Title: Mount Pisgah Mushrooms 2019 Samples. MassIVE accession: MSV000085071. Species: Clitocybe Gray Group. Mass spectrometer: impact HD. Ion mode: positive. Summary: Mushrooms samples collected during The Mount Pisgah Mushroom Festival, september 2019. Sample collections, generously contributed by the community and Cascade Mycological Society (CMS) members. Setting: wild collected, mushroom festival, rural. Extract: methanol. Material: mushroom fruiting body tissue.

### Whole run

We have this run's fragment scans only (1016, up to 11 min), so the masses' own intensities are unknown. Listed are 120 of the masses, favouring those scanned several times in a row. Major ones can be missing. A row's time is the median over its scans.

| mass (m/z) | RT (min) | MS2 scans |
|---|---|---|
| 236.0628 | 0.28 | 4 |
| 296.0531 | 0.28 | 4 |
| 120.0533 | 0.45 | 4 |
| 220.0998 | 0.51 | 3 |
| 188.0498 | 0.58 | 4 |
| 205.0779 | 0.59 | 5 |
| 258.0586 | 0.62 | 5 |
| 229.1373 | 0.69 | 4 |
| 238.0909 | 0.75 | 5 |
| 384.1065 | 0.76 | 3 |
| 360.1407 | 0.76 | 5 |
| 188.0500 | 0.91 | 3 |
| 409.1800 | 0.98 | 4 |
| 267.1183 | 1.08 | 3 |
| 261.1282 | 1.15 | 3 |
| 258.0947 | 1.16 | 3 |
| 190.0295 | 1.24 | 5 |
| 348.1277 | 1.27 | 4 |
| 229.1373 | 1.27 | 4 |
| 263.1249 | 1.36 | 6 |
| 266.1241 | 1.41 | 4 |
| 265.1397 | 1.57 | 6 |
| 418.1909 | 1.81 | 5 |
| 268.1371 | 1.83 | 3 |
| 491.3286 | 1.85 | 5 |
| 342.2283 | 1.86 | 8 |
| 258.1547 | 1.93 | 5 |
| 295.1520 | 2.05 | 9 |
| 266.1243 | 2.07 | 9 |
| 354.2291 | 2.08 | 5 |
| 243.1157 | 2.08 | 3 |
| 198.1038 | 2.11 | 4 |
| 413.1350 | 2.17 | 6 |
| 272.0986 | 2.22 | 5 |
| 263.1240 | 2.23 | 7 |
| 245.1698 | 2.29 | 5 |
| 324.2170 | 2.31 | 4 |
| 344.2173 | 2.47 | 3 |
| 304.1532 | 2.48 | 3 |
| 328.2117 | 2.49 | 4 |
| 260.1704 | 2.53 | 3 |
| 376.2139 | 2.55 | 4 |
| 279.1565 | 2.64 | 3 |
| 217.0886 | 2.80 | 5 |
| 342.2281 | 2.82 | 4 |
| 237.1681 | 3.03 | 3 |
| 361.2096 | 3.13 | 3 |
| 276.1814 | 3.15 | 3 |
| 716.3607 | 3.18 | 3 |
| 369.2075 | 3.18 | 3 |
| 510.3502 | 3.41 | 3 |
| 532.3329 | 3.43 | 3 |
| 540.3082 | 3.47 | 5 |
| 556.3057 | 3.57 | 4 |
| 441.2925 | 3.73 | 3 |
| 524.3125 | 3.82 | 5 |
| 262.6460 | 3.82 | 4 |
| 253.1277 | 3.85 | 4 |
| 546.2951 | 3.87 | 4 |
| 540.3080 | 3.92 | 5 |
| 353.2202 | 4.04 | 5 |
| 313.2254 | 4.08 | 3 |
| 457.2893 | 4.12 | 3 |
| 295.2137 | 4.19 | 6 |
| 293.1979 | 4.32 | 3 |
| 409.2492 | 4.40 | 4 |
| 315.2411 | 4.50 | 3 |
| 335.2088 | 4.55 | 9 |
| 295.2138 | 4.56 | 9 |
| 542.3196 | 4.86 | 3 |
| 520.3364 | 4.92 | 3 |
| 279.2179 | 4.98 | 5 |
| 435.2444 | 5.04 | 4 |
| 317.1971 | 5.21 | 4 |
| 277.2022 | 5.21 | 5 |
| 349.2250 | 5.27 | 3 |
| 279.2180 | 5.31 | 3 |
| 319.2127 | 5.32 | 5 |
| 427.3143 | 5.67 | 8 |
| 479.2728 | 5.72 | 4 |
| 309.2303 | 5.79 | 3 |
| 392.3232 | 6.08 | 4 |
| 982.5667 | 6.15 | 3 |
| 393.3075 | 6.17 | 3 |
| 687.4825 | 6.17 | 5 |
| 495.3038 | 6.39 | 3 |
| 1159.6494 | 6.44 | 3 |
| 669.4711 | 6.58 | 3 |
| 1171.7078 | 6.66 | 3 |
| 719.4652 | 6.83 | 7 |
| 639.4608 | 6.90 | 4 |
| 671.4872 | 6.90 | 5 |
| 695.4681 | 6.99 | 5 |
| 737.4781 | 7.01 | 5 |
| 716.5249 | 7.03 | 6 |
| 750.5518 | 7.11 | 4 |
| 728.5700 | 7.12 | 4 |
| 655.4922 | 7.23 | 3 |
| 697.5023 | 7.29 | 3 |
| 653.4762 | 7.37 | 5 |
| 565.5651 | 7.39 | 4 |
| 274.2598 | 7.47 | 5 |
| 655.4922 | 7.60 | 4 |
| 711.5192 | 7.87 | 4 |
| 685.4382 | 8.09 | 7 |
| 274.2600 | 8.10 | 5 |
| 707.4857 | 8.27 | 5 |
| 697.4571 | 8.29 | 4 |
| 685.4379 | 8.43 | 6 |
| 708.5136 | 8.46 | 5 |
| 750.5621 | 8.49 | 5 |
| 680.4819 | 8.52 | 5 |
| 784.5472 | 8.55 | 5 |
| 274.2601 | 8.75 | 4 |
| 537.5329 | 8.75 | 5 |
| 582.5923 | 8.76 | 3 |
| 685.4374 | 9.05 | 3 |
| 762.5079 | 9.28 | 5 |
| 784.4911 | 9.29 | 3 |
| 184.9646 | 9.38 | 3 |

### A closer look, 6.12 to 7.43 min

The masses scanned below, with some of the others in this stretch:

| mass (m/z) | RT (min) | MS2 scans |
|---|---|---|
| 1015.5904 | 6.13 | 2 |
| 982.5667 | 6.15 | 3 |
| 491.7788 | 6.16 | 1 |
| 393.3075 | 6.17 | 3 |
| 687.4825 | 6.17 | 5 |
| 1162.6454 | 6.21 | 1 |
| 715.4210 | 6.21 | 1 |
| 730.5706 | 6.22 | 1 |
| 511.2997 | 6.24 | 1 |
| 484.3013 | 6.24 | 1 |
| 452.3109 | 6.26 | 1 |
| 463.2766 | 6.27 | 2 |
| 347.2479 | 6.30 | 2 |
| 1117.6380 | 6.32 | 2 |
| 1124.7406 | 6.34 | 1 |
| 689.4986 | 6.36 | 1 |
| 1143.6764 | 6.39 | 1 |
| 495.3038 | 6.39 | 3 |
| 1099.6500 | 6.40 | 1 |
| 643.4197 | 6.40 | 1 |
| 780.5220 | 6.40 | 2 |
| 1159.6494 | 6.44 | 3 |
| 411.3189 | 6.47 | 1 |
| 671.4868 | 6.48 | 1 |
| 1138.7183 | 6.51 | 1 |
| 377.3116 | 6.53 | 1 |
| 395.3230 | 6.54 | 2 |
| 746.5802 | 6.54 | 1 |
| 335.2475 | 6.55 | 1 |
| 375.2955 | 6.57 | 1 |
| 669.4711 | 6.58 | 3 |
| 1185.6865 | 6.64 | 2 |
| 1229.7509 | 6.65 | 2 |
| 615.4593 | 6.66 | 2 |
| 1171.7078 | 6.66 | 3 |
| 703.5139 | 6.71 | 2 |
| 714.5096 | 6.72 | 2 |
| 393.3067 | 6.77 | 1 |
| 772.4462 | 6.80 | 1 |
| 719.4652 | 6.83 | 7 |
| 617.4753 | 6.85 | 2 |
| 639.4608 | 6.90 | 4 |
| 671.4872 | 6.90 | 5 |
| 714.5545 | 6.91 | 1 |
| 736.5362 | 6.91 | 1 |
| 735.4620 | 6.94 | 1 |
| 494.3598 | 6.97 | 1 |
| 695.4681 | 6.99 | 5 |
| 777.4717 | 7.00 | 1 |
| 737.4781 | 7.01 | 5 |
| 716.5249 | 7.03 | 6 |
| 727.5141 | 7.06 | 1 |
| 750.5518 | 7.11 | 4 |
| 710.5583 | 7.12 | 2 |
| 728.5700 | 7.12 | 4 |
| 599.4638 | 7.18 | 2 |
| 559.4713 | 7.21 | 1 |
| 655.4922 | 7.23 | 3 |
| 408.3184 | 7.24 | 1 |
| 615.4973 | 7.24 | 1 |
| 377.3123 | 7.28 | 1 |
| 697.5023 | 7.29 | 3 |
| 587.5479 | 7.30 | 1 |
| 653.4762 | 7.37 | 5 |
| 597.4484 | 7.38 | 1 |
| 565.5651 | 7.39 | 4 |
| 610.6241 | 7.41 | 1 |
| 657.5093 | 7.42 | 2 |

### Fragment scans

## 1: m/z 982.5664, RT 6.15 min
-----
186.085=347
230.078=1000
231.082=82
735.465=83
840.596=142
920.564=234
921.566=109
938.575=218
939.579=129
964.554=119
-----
Neutral losses: H2O to 964.554, CO2 to 938.575.

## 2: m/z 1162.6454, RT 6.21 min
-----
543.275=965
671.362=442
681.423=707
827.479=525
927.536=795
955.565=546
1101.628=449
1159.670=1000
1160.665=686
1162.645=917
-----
Not annotated.

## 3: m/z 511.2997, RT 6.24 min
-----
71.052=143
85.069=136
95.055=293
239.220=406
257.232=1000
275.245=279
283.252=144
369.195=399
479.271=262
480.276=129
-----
Neutral losses: CH4O to 479.271.

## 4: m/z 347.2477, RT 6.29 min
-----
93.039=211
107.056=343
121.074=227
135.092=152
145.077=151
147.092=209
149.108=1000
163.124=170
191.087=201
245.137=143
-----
By mass alone: 147.092 C9H11N2+, 135.092 C8H11N2+.

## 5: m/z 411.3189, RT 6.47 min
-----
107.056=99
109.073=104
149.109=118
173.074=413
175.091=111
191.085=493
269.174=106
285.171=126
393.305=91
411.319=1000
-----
Not annotated.

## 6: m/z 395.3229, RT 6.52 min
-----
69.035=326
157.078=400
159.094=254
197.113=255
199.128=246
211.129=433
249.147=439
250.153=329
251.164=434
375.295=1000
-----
No annotation.

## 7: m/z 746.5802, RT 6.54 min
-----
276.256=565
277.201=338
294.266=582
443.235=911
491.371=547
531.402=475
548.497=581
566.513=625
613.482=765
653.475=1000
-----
Neutral losses: C6H12O6 to 566.513.

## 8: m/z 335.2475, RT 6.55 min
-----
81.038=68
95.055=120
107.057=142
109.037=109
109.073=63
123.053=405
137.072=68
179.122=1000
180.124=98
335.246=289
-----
Not annotated.

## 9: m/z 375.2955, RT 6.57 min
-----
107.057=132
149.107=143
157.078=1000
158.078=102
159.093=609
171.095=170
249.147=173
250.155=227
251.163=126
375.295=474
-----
By mass alone: 149.107 C9H13N2+.

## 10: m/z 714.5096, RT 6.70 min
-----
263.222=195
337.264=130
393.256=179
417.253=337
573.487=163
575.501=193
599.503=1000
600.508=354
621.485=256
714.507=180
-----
C39H73NO8P+; most likely C39H72NO8P as [M+H]+. No structure assigned. (p = 0.74).
Fragment ions:
- 263.222: C14H31O4+
- 393.256: C23H38O3P+
- 573.487: C37H65O4+ loss of C2H8NO4P
- 575.501: C37H67O4+ loss of C2H6NO4P
- 621.485: C34H70O7P+ loss of C5H3NO
- 714.507: C39H73NO8P+ precursor

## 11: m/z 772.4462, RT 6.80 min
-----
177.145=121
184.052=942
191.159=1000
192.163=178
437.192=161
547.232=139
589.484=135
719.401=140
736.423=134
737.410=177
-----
Neutral losses: H2O + NH3 to 737.410, 2 H2O to 736.423.

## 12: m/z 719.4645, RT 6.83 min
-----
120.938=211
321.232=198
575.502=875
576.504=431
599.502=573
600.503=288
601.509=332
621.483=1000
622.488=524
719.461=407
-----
The ion is C39H69NaO8P+. This scan alone may not settle the call.

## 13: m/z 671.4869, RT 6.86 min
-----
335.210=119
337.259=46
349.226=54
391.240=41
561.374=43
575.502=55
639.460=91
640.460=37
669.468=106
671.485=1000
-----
Best ion formula, uncertain: C39H68NaO7+. The call may need more than this one scan.

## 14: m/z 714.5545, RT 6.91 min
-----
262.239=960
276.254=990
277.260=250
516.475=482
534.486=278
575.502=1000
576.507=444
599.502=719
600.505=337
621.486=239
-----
A weak lead: HexCer 34:2;O3, C40H75NO9, [M+H]+. (p = 0.66).
Fragment ions:
- 262.239: C14H32NO3+
- 276.254: C15H34NO3+
- 534.486: C34H64NO3+ loss of C6H12O6
- 575.502: C37H67O4+ loss of C3H9NO5
- 599.502: C39H67O4+

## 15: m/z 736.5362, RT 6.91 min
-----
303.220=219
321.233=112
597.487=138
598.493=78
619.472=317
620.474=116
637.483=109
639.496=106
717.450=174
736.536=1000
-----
Comes out with scan 14, and the two masses fit one molecule, C40H75NO9, as [M+H]+ there and [M+Na]+ here. A weak lead: HexCer 34:2;O3, C40H75NO9, [M+Na]+. This ion alone may not settle the call. (p = 0.70).
Fragment ions:
- 303.220: C19H29NO2+•
- 736.536: C40H75NNaO9+ precursor

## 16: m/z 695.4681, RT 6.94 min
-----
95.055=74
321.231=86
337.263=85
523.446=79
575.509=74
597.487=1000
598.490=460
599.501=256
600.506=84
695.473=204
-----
Best ion formula, uncertain: C39H68O8P+. (p = 0.60).
Fragment ions:
- 597.487: C39H65O4+ loss of H3PO4
- 599.501: C39H67O4+ loss of HO4P

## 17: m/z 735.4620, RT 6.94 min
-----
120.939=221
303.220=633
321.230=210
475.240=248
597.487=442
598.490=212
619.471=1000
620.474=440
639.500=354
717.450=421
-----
Best ion formula, uncertain: C39H69NaO9P+. This scan alone may not settle the call.

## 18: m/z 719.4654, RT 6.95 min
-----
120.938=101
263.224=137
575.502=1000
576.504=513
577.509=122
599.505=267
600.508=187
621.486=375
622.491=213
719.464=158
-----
C39H69NaO8P+; most likely C39H69O8P as [M+Na]+. No structure assigned. (p = 0.84). Class: Glycerophospholipids. This scan alone may not settle the call.
Fragment ions:
- 621.486: C39H66NaO4+ loss of H3PO4
- 622.491: C39H67NaO4+•
- 719.464: C39H69NaO8P+ precursor

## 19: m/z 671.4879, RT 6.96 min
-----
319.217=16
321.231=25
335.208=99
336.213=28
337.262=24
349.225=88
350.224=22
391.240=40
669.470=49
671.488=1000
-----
No confident match or formula.

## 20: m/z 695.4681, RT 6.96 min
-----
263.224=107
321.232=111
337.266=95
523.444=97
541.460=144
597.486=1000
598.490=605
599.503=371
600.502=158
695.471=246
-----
Likely the lipid PA 36:5 (C39H67O8P, [M+H]+). This scan alone may not settle the call. (p = 0.70).
Fragment ions:
- 541.460: C36H61O3+ loss of C3H7O5P
- 597.486: C39H65O4+ loss of H3PO4
- 599.503: C39H67O4+ loss of HO4P

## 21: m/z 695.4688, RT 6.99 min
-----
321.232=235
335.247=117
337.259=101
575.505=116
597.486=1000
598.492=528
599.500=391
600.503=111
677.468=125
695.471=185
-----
Best ion formula, uncertain: C39H68O8P+. This scan alone may not settle the call.

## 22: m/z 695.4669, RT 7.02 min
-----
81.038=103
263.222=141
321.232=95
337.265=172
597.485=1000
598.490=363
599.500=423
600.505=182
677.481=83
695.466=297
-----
Likely the lipid PA 34:2 (C37H69O8P, [M+Na]+). This scan alone may not settle the call. (p = 0.80).
Fragment ions:
- 263.222: C14H31O4+
- 597.485: C37H66NaO4+ loss of H3PO4
- 599.500: C37H68NaO4+ loss of HO4P
- 695.466: C37H69NaO8P+ precursor

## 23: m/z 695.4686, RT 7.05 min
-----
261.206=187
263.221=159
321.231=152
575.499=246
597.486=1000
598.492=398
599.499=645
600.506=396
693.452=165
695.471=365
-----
Best ion formula, uncertain: C39H68O8P+. This scan alone may not settle the call.

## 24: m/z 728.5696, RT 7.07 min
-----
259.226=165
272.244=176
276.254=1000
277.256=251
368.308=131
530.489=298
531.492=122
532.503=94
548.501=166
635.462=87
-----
Likely the lipid HexCer 35:2;O3 (C41H77NO9, [M+H]+). This scan alone may not settle the call. (p = 0.71).
Fragment ions:
- 259.226: C15H31O3+
- 276.254: C15H34NO3+
- 368.308: C26H40O+•
- 548.501: C35H66NO3+ loss of C6H12O6

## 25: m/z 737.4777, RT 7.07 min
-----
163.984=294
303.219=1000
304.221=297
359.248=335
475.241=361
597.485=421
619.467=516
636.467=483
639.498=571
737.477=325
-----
Neutral losses: H3PO4 to 639.498.

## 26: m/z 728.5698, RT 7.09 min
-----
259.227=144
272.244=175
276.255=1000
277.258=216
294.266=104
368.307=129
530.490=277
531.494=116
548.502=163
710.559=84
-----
Likely the lipid HexCer 35:2;O3 (C41H77NO9, [M+H]+). This scan alone may not settle the call. (p = 0.71).
Fragment ions:
- 259.227: C15H31O3+
- 276.255: C15H34NO3+
- 368.307: C26H40O+•
- 548.502: C35H66NO3+ loss of C6H12O6
- 710.559: C41H76NO8+ loss of H2O

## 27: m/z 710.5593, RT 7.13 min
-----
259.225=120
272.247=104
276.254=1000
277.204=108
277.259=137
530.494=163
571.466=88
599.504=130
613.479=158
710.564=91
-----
Comes out with scan 24, and the two masses fit one molecule, C41H77NO9, as [M+H]+ there and [M+H-H2O]+ here. Going by this scan only: Likely the lipid HexCer 35:3;O2 (C41H75NO8, [M+H]+). This scan alone may not settle the call. (p = 0.74).
Fragment ions:
- 259.225: C15H31O3+
- 276.254: C15H34NO3+
- 277.204: C17H27NO2+•
- 530.494: C35H64NO2+ loss of C6H12O6
- 599.504: C39H67O4+
- 710.564: C41H76NO8+ precursor

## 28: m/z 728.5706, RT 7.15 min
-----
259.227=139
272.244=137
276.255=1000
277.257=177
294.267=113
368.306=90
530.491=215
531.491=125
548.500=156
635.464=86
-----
A weak lead: HexCer 35:2;O3, C41H77NO9, [M+H]+. This scan alone may not settle the call. (p = 0.68).
Fragment ions:
- 259.227: C15H31O3+
- 276.255: C15H34NO3+
- 531.491: C39H63+

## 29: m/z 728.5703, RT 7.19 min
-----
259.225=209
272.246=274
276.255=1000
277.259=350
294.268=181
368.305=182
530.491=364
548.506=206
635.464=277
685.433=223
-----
A weak lead: HexCer 35:2;O3, C41H77NO9, [M+H]+.

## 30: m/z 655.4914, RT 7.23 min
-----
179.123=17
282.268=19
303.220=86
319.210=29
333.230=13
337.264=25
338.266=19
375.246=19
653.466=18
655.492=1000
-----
Unknown.

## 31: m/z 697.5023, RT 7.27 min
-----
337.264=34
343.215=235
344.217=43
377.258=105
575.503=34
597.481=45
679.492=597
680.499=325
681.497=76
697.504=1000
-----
Neutral losses: H2O to 679.492.

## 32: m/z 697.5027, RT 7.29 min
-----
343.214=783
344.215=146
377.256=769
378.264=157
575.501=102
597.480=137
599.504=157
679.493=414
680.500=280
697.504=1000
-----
Neutral losses: H2O to 679.493.

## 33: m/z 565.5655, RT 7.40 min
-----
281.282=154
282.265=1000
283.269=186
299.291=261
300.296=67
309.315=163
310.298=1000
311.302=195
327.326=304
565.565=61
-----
Ranked ion formulas (unconfirmed): C36H73N2O2+, score 0.10.

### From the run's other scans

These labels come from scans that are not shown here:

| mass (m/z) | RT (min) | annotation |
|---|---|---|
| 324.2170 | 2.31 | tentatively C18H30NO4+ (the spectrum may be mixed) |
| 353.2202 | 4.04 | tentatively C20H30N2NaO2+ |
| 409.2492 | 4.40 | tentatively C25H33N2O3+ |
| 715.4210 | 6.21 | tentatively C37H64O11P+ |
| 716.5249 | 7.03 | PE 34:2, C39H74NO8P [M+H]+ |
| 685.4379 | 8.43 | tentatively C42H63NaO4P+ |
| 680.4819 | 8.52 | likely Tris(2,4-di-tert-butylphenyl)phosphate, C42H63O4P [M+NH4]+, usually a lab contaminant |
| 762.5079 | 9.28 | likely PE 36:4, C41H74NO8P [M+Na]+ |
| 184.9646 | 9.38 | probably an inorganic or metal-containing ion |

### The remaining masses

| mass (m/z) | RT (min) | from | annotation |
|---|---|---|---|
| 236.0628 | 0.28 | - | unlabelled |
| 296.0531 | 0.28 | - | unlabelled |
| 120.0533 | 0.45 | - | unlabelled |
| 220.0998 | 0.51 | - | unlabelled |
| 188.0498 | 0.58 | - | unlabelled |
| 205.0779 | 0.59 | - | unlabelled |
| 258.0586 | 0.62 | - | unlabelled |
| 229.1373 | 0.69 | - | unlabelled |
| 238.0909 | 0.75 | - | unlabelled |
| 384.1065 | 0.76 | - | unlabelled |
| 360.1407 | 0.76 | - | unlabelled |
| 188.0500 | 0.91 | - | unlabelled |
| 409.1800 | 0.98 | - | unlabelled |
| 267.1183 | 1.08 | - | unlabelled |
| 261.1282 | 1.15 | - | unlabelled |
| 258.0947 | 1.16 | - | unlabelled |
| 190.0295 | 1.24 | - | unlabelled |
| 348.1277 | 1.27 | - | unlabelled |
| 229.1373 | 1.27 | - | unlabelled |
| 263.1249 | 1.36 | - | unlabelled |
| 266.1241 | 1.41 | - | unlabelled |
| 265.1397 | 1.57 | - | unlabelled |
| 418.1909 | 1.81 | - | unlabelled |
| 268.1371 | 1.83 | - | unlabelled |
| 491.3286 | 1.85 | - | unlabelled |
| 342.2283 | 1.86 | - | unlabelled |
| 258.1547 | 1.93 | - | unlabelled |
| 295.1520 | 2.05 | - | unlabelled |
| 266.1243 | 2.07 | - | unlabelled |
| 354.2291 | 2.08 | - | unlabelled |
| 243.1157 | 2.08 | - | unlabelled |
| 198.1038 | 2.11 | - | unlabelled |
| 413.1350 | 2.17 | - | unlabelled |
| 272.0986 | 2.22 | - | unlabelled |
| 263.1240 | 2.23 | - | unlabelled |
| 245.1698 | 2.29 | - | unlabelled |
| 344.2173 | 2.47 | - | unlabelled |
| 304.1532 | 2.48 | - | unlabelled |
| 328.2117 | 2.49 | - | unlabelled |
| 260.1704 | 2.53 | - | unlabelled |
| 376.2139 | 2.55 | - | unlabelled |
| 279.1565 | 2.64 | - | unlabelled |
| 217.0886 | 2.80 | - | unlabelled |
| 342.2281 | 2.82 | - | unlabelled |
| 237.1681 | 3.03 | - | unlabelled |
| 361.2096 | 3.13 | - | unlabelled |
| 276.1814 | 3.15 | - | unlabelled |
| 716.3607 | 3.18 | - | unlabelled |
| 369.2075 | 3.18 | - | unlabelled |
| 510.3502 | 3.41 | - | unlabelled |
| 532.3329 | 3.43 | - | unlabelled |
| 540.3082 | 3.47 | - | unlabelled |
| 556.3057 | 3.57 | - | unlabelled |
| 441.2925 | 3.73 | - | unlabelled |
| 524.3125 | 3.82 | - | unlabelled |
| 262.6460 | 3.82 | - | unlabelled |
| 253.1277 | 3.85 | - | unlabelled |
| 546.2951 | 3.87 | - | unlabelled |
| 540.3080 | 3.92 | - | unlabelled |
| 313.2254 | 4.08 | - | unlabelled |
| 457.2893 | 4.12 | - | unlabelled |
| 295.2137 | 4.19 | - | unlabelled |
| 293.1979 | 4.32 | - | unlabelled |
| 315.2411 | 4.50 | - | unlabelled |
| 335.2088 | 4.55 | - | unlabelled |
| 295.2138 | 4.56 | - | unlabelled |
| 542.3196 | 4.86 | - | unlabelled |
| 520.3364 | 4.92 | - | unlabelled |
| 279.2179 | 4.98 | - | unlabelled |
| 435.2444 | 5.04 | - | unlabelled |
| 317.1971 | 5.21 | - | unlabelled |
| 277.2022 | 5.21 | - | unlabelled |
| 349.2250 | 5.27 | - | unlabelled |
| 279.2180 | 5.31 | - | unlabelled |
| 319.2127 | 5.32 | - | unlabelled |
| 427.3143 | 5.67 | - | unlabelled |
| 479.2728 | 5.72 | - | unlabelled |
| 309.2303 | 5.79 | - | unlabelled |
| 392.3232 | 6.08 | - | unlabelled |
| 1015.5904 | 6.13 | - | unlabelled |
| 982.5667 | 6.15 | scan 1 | unlabelled |
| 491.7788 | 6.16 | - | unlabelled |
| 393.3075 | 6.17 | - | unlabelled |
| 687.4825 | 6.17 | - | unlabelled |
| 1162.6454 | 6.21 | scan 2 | unlabelled |
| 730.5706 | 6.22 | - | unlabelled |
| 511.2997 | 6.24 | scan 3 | unlabelled |
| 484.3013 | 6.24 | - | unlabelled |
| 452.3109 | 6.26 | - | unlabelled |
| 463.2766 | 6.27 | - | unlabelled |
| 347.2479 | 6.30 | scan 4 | unlabelled |
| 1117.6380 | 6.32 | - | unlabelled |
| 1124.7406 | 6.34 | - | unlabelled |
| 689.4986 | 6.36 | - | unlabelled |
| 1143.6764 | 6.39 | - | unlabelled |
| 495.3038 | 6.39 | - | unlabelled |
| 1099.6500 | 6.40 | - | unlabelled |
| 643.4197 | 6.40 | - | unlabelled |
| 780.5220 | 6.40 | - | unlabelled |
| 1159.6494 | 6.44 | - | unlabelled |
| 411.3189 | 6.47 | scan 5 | unlabelled |
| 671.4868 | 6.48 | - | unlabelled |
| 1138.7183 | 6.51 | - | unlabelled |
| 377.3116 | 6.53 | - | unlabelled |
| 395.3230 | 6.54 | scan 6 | unlabelled |
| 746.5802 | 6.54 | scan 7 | unlabelled |
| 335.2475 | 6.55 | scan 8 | unlabelled |
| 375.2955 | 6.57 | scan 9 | unlabelled |
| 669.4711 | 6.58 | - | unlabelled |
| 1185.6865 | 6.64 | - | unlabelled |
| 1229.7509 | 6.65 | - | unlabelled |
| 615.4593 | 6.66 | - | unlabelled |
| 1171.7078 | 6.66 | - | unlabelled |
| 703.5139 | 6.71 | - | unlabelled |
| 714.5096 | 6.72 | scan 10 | probably C39H72NO8P [M+H]+ |
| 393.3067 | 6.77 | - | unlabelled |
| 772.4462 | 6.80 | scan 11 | unlabelled |
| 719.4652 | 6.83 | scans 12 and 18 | probably C39H69O8P [M+Na]+ |
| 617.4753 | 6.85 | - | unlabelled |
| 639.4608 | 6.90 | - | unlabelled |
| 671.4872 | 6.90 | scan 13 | tentatively C39H68NaO7+ |
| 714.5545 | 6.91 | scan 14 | tentatively HexCer 34:2;O3, C40H75NO9 [M+H]+ |
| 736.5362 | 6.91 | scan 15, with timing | probably [M+Na]+ of the molecule that gives 714.5545 (tentatively HexCer 34:2;O3) |
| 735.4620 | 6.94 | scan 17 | tentatively C39H69NaO9P+ |
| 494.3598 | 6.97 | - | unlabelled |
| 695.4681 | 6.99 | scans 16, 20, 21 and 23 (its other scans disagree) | likely PA 36:5, C39H67O8P [M+H]+ |
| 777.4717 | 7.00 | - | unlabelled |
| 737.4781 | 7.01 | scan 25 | unlabelled |
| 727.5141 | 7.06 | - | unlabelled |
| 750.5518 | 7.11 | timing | probably [M+Na]+ of the molecule that gives 728.5700 (likely HexCer 35:2;O3) |
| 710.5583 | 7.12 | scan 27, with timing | likely HexCer 35:3;O2, C41H75NO8 [M+H]+, though it may just be [M+H-H2O]+ of the molecule that gives 728.5700 (likely HexCer 35:2;O3) |
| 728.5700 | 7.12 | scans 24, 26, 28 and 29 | likely HexCer 35:2;O3, C41H77NO9 [M+H]+ |
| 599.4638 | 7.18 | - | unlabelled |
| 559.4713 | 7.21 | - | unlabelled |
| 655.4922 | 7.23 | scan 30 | unlabelled |
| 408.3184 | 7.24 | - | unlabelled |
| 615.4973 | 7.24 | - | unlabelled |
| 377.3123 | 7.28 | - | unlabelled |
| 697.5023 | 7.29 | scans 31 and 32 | unlabelled |
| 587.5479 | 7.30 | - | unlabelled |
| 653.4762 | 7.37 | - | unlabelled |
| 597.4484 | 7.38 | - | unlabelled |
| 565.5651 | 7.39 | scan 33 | unlabelled |
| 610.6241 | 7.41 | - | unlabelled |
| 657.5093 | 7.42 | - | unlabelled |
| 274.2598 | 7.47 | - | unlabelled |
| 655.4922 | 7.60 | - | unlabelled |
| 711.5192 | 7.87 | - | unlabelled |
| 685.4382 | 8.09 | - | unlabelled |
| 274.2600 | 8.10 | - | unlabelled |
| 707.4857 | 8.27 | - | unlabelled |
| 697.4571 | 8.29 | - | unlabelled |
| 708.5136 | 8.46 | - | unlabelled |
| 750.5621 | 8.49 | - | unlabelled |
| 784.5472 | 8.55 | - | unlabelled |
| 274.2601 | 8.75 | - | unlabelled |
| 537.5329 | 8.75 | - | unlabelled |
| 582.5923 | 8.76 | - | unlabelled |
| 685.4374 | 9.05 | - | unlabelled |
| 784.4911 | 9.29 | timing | probably [M+2Na-H]+ of the molecule that gives 762.5079 (likely PE 36:4) |

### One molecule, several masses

- At 6.91 min, 2 masses probably come from one molecule, tentatively HexCer 34:2;O3 (C40H75NO9): 714.5545 [M+H]+ and 736.5362 [M+Na]+.
- At 7.12 min, 2 masses probably come from one molecule, likely HexCer 35:2;O3 (C41H77NO9): 728.5700 [M+H]+ and 750.5518 [M+Na]+.
- At 9.28 min, 2 masses probably come from one molecule, likely PE 36:4 (C41H74NO8P): 762.5079 [M+Na]+ and 784.4911 [M+2Na-H]+.